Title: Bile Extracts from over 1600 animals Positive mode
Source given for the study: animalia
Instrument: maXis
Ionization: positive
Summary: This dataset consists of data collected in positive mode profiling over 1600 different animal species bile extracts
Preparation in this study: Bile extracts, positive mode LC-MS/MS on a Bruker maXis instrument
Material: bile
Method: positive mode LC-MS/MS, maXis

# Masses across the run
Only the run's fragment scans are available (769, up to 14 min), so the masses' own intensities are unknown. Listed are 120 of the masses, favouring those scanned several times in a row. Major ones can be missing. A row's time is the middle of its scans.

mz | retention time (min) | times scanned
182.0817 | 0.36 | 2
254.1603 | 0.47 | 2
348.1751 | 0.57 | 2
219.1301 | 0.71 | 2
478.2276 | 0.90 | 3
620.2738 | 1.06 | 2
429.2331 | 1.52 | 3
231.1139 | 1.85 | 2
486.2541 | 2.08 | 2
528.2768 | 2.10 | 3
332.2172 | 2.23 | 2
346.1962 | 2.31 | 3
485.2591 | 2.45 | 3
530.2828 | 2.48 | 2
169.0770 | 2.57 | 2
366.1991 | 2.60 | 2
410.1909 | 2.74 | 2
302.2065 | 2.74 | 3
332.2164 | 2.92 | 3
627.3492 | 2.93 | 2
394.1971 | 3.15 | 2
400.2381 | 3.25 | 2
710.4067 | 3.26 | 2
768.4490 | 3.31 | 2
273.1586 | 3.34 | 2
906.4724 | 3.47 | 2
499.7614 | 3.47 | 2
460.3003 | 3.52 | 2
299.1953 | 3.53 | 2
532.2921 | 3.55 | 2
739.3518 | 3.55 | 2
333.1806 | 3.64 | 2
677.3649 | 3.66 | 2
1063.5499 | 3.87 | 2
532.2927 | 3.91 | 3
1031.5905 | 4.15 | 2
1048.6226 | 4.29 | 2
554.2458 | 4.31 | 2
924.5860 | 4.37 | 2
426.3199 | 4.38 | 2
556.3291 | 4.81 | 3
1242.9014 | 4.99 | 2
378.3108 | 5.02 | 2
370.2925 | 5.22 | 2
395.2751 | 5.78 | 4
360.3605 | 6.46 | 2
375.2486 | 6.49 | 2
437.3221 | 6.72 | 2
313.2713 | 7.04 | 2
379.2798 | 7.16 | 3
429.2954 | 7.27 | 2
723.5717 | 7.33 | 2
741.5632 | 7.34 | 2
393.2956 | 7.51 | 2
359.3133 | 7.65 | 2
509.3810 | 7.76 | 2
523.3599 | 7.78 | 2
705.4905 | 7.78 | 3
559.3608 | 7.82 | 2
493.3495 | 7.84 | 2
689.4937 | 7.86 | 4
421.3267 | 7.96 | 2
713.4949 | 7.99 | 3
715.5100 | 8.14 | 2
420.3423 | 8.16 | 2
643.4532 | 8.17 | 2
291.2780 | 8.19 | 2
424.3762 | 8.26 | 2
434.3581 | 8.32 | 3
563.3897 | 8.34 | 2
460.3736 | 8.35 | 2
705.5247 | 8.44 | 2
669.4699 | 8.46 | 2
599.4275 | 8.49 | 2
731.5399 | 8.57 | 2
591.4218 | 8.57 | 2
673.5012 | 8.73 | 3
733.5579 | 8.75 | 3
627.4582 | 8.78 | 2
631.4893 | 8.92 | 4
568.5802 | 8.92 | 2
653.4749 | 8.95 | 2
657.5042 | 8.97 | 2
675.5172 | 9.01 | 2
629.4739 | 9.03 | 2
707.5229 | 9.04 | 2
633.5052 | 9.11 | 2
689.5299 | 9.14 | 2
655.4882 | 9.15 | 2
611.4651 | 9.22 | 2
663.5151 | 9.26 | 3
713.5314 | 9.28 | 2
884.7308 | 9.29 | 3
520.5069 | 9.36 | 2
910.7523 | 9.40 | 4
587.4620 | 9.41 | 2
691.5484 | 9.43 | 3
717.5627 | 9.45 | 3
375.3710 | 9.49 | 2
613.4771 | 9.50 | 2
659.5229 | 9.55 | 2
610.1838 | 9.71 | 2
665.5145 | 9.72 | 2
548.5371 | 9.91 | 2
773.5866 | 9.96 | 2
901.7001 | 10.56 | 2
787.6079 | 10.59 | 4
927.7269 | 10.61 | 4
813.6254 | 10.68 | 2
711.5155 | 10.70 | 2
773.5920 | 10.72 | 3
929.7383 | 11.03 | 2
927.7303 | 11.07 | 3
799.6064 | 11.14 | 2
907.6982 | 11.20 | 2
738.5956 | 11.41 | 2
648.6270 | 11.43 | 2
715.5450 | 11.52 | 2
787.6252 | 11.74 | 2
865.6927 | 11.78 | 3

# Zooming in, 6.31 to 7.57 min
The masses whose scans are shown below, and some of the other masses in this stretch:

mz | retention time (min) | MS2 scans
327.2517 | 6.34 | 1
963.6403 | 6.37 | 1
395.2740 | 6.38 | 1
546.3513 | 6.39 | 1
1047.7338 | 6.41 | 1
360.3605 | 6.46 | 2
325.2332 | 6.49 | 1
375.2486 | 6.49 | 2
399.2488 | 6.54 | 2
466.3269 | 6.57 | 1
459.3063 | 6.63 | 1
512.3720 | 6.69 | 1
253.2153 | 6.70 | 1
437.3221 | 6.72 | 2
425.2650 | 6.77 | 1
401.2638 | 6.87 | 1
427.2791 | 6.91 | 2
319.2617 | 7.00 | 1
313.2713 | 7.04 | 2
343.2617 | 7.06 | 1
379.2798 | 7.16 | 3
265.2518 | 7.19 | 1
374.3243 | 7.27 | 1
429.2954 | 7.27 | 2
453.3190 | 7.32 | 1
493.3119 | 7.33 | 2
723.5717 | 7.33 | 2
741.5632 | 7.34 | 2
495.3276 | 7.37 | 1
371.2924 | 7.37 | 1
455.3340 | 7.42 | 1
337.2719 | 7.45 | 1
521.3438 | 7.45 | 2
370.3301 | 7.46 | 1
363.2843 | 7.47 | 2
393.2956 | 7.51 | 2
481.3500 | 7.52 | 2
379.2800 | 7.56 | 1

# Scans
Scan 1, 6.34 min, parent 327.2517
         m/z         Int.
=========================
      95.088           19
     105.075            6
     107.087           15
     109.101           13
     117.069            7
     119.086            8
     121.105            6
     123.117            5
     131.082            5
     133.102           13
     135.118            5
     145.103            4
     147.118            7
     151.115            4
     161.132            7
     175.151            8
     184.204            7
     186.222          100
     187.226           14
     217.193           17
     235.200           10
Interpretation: Ion formula probably C19H35O4+. This ion alone may not settle the call.

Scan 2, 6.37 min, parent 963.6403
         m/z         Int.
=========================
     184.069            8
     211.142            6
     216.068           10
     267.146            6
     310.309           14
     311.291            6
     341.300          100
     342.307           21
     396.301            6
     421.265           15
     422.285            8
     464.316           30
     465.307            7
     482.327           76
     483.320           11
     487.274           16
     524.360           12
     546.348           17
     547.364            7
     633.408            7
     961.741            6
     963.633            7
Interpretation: Ion formula probably C46H97N2O14P2+. This scan alone may not settle the call.
Peak formulas, by exact mass:
963.633: C46H97N2O14P2+ (precursor)
310.309: C20H40NO+

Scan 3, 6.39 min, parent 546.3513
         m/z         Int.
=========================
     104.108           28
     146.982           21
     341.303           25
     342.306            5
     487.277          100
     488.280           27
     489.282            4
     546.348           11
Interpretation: [M+Na]+ of LPC 18:0, C26H54NO7P; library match, given at the level the spectrum supports.
Peak formulas, by exact mass:
546.348: C26H54NNaO7P+ (precursor)
487.277: C23H45NaO7P+ (C3H9N lost)
341.303: C21H41O3+
146.982: C2H5NaO4P+
104.108: C5H14NO+

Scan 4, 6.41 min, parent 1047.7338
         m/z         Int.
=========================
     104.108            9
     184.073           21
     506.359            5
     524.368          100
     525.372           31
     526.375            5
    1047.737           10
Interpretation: Comes out with scan 3, and together they fit one molecule, C26H54NO7P, as [M+Na]+ there and [2M+H]+ here. The ion is then C52H109N2O14P2+.

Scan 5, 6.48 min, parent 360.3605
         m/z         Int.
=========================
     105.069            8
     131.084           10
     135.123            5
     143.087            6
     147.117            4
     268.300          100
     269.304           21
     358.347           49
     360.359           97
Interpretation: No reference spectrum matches. Tentative formulas, best first: C25H46N+, score 0.76. Under C25H46N+: assigned product ions: 268.300 C18H38N+, 147.117 C11H15+, 105.069 C8H9+.

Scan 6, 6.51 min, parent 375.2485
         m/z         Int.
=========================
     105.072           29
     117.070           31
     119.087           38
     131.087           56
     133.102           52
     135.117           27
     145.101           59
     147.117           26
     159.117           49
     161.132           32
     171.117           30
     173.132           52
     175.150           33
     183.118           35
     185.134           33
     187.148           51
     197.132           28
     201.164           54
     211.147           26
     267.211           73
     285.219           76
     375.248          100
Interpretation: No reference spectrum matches. No formula scored well. Low-mass fragments fit 159.117 C12H15+, 147.117 C11H15+, 133.102 C10H13+, 131.087 C10H11+.

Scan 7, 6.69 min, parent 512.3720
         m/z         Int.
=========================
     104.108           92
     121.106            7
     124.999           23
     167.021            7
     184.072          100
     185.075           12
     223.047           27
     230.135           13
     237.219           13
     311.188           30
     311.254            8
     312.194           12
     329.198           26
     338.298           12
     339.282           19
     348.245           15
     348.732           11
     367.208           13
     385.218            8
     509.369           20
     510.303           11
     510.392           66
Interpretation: Likely formula C25H54NO7P ([M+H]+, ion C25H55NO7P+). Class: Glycerophospholipids. This scan alone may not settle the call.
Candidates for C25H54NO7P [M+H]+, with the chance of each:
1-O-(2-methoxyhexadecyl)-glycerol-3-phosphocholine, CCCCCCCCCCCCCCC(COCC(O)COP(=O)([O-])OCC[N+](C)(C)C)OC 0.38
other 0.62
Peak formulas, by exact mass:
184.072: C5H15NO4P+
124.999: C2H6O4P+
104.108: C5H14NO+

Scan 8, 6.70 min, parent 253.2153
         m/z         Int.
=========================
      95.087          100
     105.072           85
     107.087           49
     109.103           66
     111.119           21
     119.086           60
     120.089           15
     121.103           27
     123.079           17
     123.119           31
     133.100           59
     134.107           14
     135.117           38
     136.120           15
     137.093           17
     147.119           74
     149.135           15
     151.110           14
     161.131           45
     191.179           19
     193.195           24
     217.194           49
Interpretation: Ion formula C16H29O2+; adduct and structure open.

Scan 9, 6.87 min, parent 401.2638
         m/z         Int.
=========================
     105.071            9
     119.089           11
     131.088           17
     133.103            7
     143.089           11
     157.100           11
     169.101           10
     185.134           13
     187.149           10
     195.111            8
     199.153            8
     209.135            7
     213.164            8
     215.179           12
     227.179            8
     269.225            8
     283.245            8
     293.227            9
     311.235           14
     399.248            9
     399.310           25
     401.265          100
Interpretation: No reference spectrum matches. No formula scored well. Precursor loses C5H8O4 to 269.225. Low-mass fragments fit 105.071 C8H9+.

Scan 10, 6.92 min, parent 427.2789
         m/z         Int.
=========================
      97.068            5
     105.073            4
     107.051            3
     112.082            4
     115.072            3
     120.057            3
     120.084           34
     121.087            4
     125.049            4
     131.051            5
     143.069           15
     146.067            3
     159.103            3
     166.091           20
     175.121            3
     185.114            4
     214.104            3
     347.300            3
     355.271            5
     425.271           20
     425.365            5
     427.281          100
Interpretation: Ion formula probably C25H40NaO4+. This ion alone may not settle the call.

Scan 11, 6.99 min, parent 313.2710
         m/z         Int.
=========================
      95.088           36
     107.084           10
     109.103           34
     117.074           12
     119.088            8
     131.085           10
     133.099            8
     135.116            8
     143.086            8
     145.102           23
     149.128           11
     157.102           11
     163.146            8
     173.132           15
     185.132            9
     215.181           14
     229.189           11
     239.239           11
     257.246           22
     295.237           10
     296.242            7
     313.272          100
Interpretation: Ion formula C19H37O3+; adduct and structure open. This scan alone may not settle the call.

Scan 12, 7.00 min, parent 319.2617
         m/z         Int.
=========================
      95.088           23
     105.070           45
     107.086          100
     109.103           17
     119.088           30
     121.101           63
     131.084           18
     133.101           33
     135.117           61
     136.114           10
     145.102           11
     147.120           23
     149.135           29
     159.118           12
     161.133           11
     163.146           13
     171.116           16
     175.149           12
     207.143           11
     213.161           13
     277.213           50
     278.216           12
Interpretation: Ion formula C21H35O2+; adduct and structure open.
Peak formulas, by exact mass:
175.149: C13H19+
171.116: C13H15+
161.133: C12H17+
159.118: C12H15+
145.102: C11H13+
135.117: C10H15+
133.101: C10H13+
121.101: C9H13+
107.086: C8H11+
105.070: C8H9+

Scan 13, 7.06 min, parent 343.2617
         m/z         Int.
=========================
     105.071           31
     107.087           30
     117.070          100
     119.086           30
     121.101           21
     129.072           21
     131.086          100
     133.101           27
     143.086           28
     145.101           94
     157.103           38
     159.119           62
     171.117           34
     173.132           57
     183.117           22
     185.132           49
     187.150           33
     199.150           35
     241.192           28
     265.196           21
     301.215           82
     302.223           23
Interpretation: Ion formula probably C23H35O2+.
Peak formulas, by exact mass:
301.215: C20H29O2+ (C3H6 lost)
265.196: C20H25+
199.150: C15H19+
187.150: C14H19+
185.132: C14H17+
183.117: C14H15+
173.132: C13H17+
171.117: C13H15+
159.119: C12H15+
145.101: C11H13+
143.086: C11H11+
133.101: C10H13+
131.086: C10H11+
121.101: C9H13+
119.086: C9H11+
117.070: C9H9+
107.087: C8H11+
105.071: C8H9+

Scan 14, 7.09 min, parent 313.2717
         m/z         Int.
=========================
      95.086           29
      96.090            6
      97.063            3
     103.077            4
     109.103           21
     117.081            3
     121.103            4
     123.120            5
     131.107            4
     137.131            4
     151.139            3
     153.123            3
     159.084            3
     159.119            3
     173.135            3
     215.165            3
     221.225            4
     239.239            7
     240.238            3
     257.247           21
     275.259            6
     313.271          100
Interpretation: Ion formula C19H37O3+; adduct and structure open.
Peak formulas, by exact mass:
313.271: C19H37O3+ (precursor)
275.259: C16H35O3+ (C3H2 lost)
257.247: C16H33O2+ (C3H4O lost)
239.239: C16H31O+ (C3H6O2 lost)
215.165: C12H23O3+ (C7H14 lost)
131.107: C7H15O2+
121.103: C9H13+
109.103: C8H13+
103.077: C5H11O2+
95.086: C7H11+

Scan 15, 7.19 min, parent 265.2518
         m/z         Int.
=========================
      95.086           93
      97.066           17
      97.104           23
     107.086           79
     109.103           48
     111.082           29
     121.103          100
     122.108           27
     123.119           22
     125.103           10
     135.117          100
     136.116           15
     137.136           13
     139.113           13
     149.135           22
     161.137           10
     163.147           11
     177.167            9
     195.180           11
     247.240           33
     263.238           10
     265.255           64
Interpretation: Ion formula probably C18H33O+.
Peak formulas, by exact mass:
265.255: C18H33O+ (precursor)
163.147: C12H19+
139.113: C9H15O+
135.117: C10H15+
121.103: C9H13+
107.086: C8H11+
97.066: C6H9O+
95.086: C7H11+

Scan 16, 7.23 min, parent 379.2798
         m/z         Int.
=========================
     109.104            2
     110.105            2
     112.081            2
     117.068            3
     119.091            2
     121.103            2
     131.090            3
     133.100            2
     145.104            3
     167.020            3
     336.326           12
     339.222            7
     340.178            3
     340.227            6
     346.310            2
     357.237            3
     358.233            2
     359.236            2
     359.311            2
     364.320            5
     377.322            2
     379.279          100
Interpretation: Ion formula C21H40NaO4+; adduct and structure open. This ion alone may not settle the call.

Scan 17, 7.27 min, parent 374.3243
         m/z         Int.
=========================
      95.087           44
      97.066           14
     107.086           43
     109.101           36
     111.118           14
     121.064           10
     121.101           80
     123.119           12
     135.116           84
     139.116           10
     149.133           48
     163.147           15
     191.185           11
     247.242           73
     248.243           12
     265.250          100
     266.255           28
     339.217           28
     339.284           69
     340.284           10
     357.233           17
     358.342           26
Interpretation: Ion formula probably C21H44NO4+. This ion alone may not settle the call.
Peak formulas, by exact mass:
340.284: C20H38NO3+
247.242: C18H31+
149.133: C11H17+
135.116: C10H15+
121.101: C9H13+
121.064: C8H9O+
111.118: C8H15+
109.101: C8H13+
107.086: C8H11+
97.066: C6H9O+

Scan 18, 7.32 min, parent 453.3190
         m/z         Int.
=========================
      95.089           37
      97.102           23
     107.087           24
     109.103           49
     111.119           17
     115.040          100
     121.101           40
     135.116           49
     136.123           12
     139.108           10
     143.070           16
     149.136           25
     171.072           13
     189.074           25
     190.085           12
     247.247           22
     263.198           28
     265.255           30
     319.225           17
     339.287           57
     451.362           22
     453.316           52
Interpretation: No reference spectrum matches. No formula scored well. Low-mass fragments fit 121.101 C9H13+, 109.103 C8H13+, 97.102 C7H13+.

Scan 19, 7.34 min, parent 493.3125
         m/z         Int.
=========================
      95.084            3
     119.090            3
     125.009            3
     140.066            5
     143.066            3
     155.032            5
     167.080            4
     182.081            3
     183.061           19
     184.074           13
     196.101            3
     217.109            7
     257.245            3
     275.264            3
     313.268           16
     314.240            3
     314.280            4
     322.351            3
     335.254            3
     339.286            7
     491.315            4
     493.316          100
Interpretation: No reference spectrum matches. No formula scored well.

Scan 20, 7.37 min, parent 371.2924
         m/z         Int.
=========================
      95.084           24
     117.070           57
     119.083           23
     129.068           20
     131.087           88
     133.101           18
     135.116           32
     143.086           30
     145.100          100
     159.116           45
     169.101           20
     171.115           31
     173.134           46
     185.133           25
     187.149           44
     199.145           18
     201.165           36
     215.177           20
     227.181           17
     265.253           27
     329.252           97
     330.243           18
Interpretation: Ion formula C25H39O2+; adduct and structure open.
Peak formulas, by exact mass:
265.253: C18H33O+
227.181: C17H23+
201.165: C15H21+
187.149: C14H19+
185.133: C14H17+
173.134: C13H17+
169.101: C13H13+
159.116: C12H15+
143.086: C11H11+
135.116: C10H15+
133.101: C10H13+
131.087: C10H11+
117.070: C9H9+

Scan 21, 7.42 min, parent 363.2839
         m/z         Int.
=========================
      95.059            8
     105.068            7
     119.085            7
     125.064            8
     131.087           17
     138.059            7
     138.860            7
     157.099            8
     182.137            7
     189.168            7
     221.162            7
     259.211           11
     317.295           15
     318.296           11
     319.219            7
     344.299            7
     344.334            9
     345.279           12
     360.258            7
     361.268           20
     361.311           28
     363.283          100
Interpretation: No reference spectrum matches. No formula scored well. Low-mass fragments fit 131.087 C10H11+.

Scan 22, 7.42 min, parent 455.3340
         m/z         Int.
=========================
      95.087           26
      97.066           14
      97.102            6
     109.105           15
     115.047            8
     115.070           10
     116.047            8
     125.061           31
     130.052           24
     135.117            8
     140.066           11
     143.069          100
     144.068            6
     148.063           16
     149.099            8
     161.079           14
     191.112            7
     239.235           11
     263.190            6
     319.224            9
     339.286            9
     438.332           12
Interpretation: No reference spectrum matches. No formula scored well. Low-mass fragments fit 135.117 C10H15+, 125.061 C7H9O2+, 97.102 C7H13+, 95.087 C7H11+.

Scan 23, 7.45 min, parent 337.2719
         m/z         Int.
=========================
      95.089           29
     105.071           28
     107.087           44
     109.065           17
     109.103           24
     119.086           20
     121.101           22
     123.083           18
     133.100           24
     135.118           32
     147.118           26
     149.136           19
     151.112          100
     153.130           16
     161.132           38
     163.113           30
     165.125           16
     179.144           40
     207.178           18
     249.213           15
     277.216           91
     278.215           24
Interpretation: Tentatively the lipid FA 21:3;O (C21H36O3, [M+H]+).
Peak formulas, by exact mass:
277.216: C18H29O2+ (C3H8O lost)
179.144: C12H19O+
163.113: C11H15O+
161.132: C12H17+
151.112: C10H15O+
147.118: C11H15+
135.118: C10H15+
133.100: C10H13+
121.101: C9H13+
119.086: C9H11+
109.103: C8H13+
109.065: C7H9O+
105.071: C8H9+

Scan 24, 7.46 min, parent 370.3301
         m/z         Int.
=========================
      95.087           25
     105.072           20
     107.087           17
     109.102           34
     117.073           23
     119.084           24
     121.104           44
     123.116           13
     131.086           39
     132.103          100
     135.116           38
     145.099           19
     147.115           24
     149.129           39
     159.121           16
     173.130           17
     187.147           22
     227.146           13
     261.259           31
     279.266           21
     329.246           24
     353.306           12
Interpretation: Ion formula C22H44NO3+; adduct and structure open.
Peak formulas, by exact mass:
353.306: C22H41O3+ (NH3 lost)
261.259: C19H33+
187.147: C14H19+
135.116: C10H15+
132.103: C6H14NO2+
131.086: C10H11+
123.116: C9H15+
119.084: C9H11+
109.102: C8H13+
107.087: C8H11+
95.087: C7H11+

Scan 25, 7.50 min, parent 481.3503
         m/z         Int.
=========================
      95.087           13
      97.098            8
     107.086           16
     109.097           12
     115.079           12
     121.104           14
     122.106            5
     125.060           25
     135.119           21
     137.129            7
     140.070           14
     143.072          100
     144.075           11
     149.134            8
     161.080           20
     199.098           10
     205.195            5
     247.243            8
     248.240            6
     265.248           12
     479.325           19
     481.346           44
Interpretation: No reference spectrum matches. No formula scored well. Low-mass fragments fit 107.086 C8H11+, 95.087 C7H11+.

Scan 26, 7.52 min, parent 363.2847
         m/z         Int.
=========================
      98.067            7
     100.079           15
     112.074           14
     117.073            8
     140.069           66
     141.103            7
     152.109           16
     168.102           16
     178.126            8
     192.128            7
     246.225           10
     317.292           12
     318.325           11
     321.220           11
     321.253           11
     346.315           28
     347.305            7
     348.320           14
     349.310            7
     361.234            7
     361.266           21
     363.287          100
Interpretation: Ion formula probably C23H39O3+. This scan alone may not settle the call. Much of the strong signal is not assigned to this ion.

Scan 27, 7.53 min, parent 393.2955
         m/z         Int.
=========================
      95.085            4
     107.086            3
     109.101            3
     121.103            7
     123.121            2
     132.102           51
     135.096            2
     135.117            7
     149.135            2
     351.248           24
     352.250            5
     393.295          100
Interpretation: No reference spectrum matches. No formula scored well. Low-mass fragments fit 135.117 C10H15+, 121.103 C9H13+, 107.086 C8H11+.

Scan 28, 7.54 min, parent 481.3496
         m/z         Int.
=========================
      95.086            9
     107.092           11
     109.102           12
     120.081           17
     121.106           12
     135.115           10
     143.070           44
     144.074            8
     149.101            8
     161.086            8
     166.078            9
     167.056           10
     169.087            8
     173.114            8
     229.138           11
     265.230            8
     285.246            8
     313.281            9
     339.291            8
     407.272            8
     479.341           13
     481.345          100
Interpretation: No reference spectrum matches. No formula scored well. Low-mass fragments fit 120.081 C8H10N+, 109.102 C8H13+, 95.086 C7H11+. Possible markers: 120.081 (phenylalanine immonium).

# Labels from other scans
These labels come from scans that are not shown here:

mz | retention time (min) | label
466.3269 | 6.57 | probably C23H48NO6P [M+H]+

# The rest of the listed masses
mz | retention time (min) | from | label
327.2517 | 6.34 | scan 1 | tentatively C19H35O4+
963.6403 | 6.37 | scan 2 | tentatively C46H97N2O14P2+
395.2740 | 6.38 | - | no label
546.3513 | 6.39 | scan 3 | putatively LPC 18:0, C26H54NO7P [M+Na]+
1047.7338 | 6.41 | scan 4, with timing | probably [2M+H]+ of the molecule that gives 546.3513 (putatively LPC 18:0)
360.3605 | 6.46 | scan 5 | no label
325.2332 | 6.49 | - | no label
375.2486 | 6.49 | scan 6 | no label
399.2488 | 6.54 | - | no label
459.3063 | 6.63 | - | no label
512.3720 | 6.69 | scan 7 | probably C25H54NO7P [M+H]+
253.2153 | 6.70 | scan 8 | probably C16H29O2+
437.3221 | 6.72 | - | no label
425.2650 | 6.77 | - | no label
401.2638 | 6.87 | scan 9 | no label
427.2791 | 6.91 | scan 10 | tentatively C25H40NaO4+
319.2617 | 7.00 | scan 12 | C21H35O2+
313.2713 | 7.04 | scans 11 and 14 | probably C19H37O3+
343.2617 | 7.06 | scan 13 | tentatively C23H35O2+
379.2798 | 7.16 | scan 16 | probably C21H40NaO4+
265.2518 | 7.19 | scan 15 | tentatively C18H33O+
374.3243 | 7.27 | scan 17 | tentatively C21H44NO4+
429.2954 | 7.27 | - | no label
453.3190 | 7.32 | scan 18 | no label
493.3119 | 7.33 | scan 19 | no label
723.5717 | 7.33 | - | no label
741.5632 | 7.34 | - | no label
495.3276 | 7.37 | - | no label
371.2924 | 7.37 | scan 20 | C25H39O2+
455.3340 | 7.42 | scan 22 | no label
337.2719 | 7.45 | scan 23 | tentatively FA 21:3;O, C21H36O3 [M+H]+
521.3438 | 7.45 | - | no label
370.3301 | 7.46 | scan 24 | C22H44NO3+
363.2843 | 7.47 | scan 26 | tentatively C23H39O3+ (the spectrum may be mixed)
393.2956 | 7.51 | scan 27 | no label
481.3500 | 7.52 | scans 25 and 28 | no label
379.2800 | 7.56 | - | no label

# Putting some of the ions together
- At 6.39 min, 2 masses probably come from one molecule, putatively LPC 18:0 (C26H54NO7P): 546.3513 [M+Na]+ and 1047.7338 [2M+H]+.